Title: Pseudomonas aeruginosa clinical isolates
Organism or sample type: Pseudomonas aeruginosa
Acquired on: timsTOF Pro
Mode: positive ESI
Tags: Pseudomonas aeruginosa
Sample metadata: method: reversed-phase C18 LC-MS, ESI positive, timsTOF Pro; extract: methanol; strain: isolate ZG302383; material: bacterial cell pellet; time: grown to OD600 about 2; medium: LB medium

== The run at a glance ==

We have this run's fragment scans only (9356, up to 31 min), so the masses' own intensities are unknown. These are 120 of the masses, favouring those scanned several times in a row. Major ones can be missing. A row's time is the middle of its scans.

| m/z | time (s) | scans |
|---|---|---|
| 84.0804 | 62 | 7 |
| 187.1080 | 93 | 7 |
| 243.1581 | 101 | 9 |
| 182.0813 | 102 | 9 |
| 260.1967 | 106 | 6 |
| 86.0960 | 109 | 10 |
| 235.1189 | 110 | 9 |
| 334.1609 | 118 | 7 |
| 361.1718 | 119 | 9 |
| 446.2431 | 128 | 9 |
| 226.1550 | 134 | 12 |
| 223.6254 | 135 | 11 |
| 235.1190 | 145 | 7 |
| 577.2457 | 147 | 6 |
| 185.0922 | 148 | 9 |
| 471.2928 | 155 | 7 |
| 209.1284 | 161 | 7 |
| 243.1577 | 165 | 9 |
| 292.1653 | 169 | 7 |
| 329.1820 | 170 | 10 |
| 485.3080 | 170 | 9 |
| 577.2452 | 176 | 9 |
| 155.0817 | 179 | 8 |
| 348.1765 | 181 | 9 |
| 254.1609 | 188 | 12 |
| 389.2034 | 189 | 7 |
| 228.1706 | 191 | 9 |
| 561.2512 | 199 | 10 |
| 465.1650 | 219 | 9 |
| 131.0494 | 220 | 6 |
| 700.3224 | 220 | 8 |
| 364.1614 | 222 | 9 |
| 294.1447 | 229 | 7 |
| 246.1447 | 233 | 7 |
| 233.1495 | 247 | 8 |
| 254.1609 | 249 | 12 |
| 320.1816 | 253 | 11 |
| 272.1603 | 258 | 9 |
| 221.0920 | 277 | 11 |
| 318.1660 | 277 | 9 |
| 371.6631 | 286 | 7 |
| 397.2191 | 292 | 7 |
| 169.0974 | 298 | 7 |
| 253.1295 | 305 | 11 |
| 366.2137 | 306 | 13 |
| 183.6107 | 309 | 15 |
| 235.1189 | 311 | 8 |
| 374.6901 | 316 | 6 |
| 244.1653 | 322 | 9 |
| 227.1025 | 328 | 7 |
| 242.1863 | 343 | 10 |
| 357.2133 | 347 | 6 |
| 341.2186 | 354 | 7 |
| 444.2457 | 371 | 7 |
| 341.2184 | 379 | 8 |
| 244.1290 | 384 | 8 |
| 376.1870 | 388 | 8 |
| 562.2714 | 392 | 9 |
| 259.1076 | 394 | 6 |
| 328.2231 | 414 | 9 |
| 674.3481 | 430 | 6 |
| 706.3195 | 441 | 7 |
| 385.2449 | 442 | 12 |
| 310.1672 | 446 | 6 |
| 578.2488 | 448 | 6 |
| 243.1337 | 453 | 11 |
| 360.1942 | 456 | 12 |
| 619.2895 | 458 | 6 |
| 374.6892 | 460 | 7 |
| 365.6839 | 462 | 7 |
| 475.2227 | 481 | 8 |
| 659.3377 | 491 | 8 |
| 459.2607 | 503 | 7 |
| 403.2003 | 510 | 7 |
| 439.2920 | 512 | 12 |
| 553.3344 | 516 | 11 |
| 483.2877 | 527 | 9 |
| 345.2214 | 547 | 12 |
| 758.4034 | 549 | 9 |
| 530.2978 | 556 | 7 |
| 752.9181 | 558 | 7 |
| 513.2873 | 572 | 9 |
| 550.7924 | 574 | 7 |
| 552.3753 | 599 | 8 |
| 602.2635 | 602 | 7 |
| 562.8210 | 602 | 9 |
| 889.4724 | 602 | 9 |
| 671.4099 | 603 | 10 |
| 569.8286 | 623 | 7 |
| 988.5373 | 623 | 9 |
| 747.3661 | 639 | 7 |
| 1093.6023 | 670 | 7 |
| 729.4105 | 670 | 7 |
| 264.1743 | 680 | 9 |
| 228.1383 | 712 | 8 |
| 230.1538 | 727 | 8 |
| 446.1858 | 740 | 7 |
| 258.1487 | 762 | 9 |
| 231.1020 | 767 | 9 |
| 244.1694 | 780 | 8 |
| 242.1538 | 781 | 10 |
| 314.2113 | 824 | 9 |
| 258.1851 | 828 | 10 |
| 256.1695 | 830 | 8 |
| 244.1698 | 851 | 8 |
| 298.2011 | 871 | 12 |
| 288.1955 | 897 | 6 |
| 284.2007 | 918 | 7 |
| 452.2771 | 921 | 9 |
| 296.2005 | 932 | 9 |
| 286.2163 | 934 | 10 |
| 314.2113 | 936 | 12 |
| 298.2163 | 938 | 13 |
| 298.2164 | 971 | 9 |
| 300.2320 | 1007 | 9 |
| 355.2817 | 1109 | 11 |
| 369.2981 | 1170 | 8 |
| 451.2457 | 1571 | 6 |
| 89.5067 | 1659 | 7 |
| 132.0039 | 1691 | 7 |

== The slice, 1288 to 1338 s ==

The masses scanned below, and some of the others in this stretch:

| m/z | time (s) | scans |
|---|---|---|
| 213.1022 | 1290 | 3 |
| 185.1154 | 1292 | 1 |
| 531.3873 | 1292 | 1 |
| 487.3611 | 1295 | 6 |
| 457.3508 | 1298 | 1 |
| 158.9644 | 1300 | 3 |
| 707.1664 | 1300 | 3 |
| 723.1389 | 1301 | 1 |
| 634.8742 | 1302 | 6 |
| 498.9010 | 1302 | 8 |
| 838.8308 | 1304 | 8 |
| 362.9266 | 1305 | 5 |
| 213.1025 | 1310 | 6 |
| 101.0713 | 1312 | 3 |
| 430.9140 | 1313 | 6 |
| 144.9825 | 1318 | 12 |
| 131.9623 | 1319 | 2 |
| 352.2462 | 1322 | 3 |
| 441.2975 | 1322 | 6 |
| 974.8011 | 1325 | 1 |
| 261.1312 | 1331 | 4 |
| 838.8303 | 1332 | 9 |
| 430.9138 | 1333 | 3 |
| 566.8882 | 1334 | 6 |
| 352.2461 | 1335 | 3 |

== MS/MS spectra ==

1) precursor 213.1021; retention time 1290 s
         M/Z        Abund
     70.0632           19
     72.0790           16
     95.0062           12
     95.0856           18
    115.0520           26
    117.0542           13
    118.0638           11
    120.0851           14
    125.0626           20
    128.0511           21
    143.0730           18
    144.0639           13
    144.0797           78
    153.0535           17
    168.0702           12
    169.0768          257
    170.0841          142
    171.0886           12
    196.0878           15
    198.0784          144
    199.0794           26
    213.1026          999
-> C13H13N2O+; most likely C13H12N2O as [M+H]+. No structure assigned. This scan alone may not settle the call.
Structure candidates for C13H12N2O [M+H]+, most likely first:
Harmine, COc1ccc2c(c1)[nH]c1c(C)nccc12: 0.23
6-Methoxyharman, COc1ccc2[nH]c3c(C)nccc3c2c1: 0.14
other: 0.63
Assigned peaks:
213.1026 precursor
198.0784 C12H10N2O+•
170.0841 C11H10N2+•
169.0768 C11H9N2+

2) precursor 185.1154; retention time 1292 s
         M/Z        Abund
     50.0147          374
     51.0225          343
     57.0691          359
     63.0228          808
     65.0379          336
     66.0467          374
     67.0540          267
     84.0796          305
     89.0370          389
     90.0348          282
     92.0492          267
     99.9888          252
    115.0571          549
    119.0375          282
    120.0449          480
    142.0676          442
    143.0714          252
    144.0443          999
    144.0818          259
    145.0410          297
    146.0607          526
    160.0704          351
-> Fragments with one fitting formula: 67.0540 C5H7+, 51.0225 C4H3+. No formula scored well. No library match.

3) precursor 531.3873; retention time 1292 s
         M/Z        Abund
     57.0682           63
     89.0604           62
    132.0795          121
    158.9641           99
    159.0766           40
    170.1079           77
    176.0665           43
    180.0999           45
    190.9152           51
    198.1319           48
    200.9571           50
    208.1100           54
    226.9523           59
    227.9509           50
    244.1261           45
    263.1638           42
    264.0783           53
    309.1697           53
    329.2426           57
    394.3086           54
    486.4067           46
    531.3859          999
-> Fragments with one fitting formula: 159.0766 C6H11N2O3+, 89.0604 C4H9O2+. No formula scored well. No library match.

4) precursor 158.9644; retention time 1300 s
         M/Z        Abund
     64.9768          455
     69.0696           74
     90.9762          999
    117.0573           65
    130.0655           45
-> Reads as salt cluster ion.

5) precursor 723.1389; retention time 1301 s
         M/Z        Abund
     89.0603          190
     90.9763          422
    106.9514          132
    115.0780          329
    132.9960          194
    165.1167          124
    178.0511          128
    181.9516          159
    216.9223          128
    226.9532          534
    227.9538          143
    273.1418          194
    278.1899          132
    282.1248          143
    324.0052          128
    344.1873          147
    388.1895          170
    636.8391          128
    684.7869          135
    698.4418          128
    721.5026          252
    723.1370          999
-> Fragments with one fitting formula: 89.0603 C4H9O2+. No formula scored well. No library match.

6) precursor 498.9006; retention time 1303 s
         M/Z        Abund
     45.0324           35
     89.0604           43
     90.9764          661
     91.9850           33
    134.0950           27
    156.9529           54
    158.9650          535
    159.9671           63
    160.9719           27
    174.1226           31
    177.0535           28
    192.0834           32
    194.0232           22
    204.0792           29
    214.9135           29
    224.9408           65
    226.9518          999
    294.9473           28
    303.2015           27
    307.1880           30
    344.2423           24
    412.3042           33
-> Reads as salt cluster ion.

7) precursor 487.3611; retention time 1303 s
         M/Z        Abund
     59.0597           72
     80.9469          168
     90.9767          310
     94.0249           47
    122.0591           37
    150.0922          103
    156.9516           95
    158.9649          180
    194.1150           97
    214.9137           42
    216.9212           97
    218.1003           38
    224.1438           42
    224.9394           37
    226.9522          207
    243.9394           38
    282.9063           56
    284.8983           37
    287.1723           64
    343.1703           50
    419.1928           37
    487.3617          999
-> Fragments with one fitting formula: 150.0922 C9H12NO+, 59.0597 C2H7N2+. No formula scored well. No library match.

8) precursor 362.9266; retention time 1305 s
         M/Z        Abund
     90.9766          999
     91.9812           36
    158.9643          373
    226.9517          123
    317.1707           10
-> Reads as salt cluster ion.

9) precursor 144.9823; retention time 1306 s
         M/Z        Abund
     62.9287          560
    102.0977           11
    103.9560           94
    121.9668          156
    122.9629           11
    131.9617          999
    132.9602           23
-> Reads as inorganic or metal-containing ion.

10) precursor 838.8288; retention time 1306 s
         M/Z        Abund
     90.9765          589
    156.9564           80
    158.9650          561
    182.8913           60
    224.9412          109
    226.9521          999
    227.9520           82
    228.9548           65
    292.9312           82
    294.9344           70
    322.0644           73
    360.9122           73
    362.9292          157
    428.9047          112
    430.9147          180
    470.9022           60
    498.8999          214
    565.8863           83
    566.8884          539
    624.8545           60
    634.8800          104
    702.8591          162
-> Likely salt cluster ion: C9H16O25P2Na11+.

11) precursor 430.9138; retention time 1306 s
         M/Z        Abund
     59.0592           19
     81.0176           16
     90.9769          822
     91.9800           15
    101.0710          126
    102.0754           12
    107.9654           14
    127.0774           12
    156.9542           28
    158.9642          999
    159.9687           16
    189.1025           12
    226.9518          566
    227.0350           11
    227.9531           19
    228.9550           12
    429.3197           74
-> Reads as salt cluster ion.

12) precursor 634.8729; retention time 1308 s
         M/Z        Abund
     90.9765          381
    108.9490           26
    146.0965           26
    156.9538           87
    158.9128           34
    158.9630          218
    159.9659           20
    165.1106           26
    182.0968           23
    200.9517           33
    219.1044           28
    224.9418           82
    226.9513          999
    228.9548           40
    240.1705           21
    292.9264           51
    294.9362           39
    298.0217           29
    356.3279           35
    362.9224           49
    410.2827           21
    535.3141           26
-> Reads as salt cluster ion.

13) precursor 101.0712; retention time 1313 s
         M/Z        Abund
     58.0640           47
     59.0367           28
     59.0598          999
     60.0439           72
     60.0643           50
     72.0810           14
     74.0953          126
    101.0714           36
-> C4H9N2O+; most likely C4H8N2O as [M+H]+. No structure assigned. Class: Carboxylic acids and derivatives.
Structure candidates for C4H8N2O [M+H]+, most likely first:
N-(1-aminoethylidene)acetamide, CC(=O)N=C(C)N: 0.20
N-(methyliminomethyl)acetamide, CN=CNC(C)=O: 0.05
other: 0.75
Assigned peaks:
101.0714 precursor
60.0439 C2H6NO+
59.0598 C2H7N2+

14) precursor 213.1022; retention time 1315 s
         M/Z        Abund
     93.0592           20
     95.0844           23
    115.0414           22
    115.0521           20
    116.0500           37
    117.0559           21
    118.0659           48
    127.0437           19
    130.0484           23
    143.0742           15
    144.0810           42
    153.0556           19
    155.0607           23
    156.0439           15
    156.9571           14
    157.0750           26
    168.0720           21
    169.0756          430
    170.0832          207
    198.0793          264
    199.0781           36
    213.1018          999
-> Likely Harmine, COc1ccc2c(c1)[nH]c1c(C)nccc12 (C13H12N2O, [M+H]+).
Structure candidates for C13H12N2O [M+H]+, most likely first:
Harmine, COc1ccc2c(c1)[nH]c1c(C)nccc12: 0.85
other: 0.15
Assigned peaks:
213.1018 precursor
198.0793 C12H10N2O+•
170.0832 C11H10N2+•
169.0756 C11H9N2+
155.0607 C10H7N2+
144.0810 C10H10N+
118.0659 C8H8N+
116.0500 C8H6N+

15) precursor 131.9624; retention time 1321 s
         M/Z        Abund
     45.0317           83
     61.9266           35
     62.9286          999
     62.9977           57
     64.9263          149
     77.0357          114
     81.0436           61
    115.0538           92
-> Reads as inorganic or metal-containing ion. This scan alone may not settle the call.

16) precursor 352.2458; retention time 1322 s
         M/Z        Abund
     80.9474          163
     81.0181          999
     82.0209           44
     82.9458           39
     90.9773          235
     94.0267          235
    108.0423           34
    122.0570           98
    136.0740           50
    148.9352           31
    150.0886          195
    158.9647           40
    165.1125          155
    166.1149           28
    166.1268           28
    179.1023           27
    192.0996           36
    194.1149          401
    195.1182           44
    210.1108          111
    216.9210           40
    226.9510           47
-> C18H35NNaO4+; most likely C18H35NO4 as [M+Na]+. No structure assigned.
Structure candidates for C18H35NO4 [M+Na]+, most likely first:
CCCCCCCCC1OOC(CCCCCCCC(N)=O)O1 (in silico): 0.19
other: 0.81
Assigned peaks:
210.1108 C9H17NNaO3+
194.1149 C9H17NNaO2+
165.1125 C7H17O4+
150.0886 C7H13NNaO+
136.0740 C6H11NNaO+
122.0570 C5H9NNaO+
94.0267 C3H5NNaO+

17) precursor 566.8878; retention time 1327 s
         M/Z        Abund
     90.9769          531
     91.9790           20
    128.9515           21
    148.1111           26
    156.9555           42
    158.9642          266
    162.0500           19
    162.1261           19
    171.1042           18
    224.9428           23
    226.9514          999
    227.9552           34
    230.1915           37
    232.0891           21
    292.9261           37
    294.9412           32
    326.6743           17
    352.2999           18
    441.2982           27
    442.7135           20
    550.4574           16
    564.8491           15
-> Reads as salt cluster ion.

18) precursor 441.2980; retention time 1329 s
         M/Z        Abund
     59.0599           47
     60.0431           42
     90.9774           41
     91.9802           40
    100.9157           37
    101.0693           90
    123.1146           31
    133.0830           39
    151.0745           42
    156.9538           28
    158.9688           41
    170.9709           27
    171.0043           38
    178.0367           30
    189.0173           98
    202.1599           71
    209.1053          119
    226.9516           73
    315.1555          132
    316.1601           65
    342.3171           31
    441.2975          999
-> Best ion formula, uncertain: C26H42NaO4+.

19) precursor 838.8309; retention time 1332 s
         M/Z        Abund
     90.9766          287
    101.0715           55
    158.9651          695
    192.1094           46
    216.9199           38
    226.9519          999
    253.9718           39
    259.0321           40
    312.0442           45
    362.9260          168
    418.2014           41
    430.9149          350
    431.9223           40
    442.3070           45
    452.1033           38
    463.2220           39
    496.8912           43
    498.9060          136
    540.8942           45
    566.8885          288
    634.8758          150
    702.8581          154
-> Likely salt cluster ion: C9H16O25P2Na11+.

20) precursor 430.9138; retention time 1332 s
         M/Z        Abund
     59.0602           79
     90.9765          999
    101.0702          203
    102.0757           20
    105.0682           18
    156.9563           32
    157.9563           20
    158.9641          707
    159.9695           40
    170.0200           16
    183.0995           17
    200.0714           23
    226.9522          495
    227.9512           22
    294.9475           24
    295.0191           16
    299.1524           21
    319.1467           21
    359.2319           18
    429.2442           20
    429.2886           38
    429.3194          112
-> Reads as salt cluster ion.

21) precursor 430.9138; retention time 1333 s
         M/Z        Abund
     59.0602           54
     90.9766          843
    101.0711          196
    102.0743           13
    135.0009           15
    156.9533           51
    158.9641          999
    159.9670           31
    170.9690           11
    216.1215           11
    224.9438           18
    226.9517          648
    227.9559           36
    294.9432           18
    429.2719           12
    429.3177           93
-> Reads as salt cluster ion.

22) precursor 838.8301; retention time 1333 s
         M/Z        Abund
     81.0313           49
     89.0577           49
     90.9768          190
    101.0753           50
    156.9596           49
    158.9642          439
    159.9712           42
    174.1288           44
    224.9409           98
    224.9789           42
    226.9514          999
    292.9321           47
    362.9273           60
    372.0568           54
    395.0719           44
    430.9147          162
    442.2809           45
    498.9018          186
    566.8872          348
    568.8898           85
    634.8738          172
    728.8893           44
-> Likely salt cluster ion: C9H16O25P2Na11+.

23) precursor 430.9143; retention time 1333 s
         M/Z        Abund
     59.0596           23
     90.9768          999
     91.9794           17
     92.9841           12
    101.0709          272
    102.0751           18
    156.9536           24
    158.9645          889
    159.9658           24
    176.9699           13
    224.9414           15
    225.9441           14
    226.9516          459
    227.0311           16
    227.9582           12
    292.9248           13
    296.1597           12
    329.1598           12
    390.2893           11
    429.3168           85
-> Reads as salt cluster ion.

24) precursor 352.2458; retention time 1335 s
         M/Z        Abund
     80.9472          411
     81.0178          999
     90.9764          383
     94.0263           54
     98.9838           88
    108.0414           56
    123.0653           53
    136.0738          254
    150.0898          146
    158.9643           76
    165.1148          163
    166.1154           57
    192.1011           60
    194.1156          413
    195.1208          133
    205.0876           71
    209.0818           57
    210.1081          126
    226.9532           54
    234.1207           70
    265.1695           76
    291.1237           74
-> C18H35NNaO4+; most likely C18H35NO4 as [M+Na]+. No structure assigned. This scan alone may not settle the call.
Structure candidates for C18H35NO4 [M+Na]+, most likely first:
CCCCCCCCC1OOC(CCCCCCCC(N)=O)O1 (in silico): 0.14
other: 0.86
Assigned peaks:
194.1156 C9H17NNaO2+
165.1148 C10H15NO+•
150.0898 C7H13NNaO+
136.0738 C6H11NNaO+
123.0653 C4H11O4+
108.0414 C4H7NNaO+
94.0263 C3H5NNaO+

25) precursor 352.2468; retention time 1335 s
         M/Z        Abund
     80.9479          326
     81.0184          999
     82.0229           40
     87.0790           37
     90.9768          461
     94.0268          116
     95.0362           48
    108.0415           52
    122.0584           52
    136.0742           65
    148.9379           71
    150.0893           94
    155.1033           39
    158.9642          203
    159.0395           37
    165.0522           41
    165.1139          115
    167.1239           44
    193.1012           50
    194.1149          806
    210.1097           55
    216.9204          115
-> C18H35NNaO4+; most likely C18H35NO4 as [M+Na]+. No structure assigned.
Structure candidates for C18H35NO4 [M+Na]+, most likely first:
CCCCCCCCC1OOC(CCCCCCCC(N)=O)O1 (in silico): 0.18
other: 0.82
Assigned peaks:
210.1097 C9H17NNaO3+
194.1149 C9H17NNaO2+
165.0522 C7H10NaO3+
150.0893 C7H13NNaO+
136.0742 C6H11NNaO+
122.0584 C5H9NNaO+
108.0415 C4H7NNaO+
94.0268 C3H5NNaO+

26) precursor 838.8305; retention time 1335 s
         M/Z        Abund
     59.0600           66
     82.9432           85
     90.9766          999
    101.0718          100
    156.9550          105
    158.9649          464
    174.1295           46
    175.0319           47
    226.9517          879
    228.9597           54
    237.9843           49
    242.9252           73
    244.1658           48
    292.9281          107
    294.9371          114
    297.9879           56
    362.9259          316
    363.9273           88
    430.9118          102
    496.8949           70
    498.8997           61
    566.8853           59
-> Fragments with one fitting formula: 101.0718 C4H9N2O+, 59.0600 C2H7N2+. No formula scored well. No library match.

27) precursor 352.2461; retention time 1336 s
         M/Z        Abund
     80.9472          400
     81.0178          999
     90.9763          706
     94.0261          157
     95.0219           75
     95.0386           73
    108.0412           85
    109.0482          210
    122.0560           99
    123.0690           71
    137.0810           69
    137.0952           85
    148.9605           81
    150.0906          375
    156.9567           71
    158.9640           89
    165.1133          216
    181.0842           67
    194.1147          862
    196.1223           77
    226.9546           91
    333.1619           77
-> C18H35NNaO4+; most likely C18H35NO4 as [M+Na]+. No structure assigned. This scan alone may not settle the call.
Structure candidates for C18H35NO4 [M+Na]+, most likely first:
CCCCCCCCC1OOC(CCCCCCCC(N)=O)O1 (in silico): 0.14
other: 0.86
Assigned peaks:
194.1147 C9H17NNaO2+
181.0842 C8H14NaO3+
165.1133 C7H17O4+
150.0906 C9H12NO+
137.0810 C5H13O4+
108.0412 C4H7NNaO+
94.0261 C3H5NNaO+

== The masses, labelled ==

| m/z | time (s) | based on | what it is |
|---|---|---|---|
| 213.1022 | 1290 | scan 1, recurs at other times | probably C13H12N2O [M+H]+ (perhaps background, or a peak's tail) |
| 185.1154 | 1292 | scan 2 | not assigned |
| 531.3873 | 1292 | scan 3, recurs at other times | not assigned (perhaps background, or a peak's tail) |
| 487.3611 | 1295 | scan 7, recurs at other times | not assigned (perhaps background, or a peak's tail) |
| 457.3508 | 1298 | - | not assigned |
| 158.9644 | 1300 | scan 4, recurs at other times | probably a salt cluster ion (perhaps background, or a peak's tail) |
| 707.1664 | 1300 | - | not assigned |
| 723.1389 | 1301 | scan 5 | not assigned |
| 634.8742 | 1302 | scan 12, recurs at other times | probably a salt cluster ion (perhaps background, or a peak's tail) |
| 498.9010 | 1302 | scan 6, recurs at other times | probably a salt cluster ion (perhaps background, or a peak's tail) |
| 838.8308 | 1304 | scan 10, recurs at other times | probably a salt cluster ion (perhaps background, or a peak's tail) |
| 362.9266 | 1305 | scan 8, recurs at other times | probably a salt cluster ion (perhaps background, or a peak's tail) |
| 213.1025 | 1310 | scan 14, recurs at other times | likely Harmine, C13H12N2O [M+H]+ (perhaps background, or a peak's tail) |
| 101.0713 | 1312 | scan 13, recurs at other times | probably C4H8N2O [M+H]+ (perhaps background, or a peak's tail) |
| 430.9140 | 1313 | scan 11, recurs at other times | probably a salt cluster ion (perhaps background, or a peak's tail) |
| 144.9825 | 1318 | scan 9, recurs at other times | probably an inorganic or metal-containing ion (perhaps background, or a peak's tail) |
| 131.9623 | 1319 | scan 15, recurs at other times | probably an inorganic or metal-containing ion (perhaps background, or a peak's tail) |
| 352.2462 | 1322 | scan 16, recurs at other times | probably C18H35NO4 [M+Na]+ (perhaps background, or a peak's tail) |
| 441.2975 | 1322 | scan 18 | tentatively C26H42NaO4+ |
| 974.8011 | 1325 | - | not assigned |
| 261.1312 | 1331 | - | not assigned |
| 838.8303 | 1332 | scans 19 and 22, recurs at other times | probably a salt cluster ion (perhaps background, or a peak's tail) |
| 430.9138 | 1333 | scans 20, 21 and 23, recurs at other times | probably a salt cluster ion (perhaps background, or a peak's tail) |
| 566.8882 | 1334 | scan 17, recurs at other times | probably a salt cluster ion (perhaps background, or a peak's tail) |
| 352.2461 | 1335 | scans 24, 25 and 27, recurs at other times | probably C18H35NO4 [M+Na]+ (perhaps background, or a peak's tail) |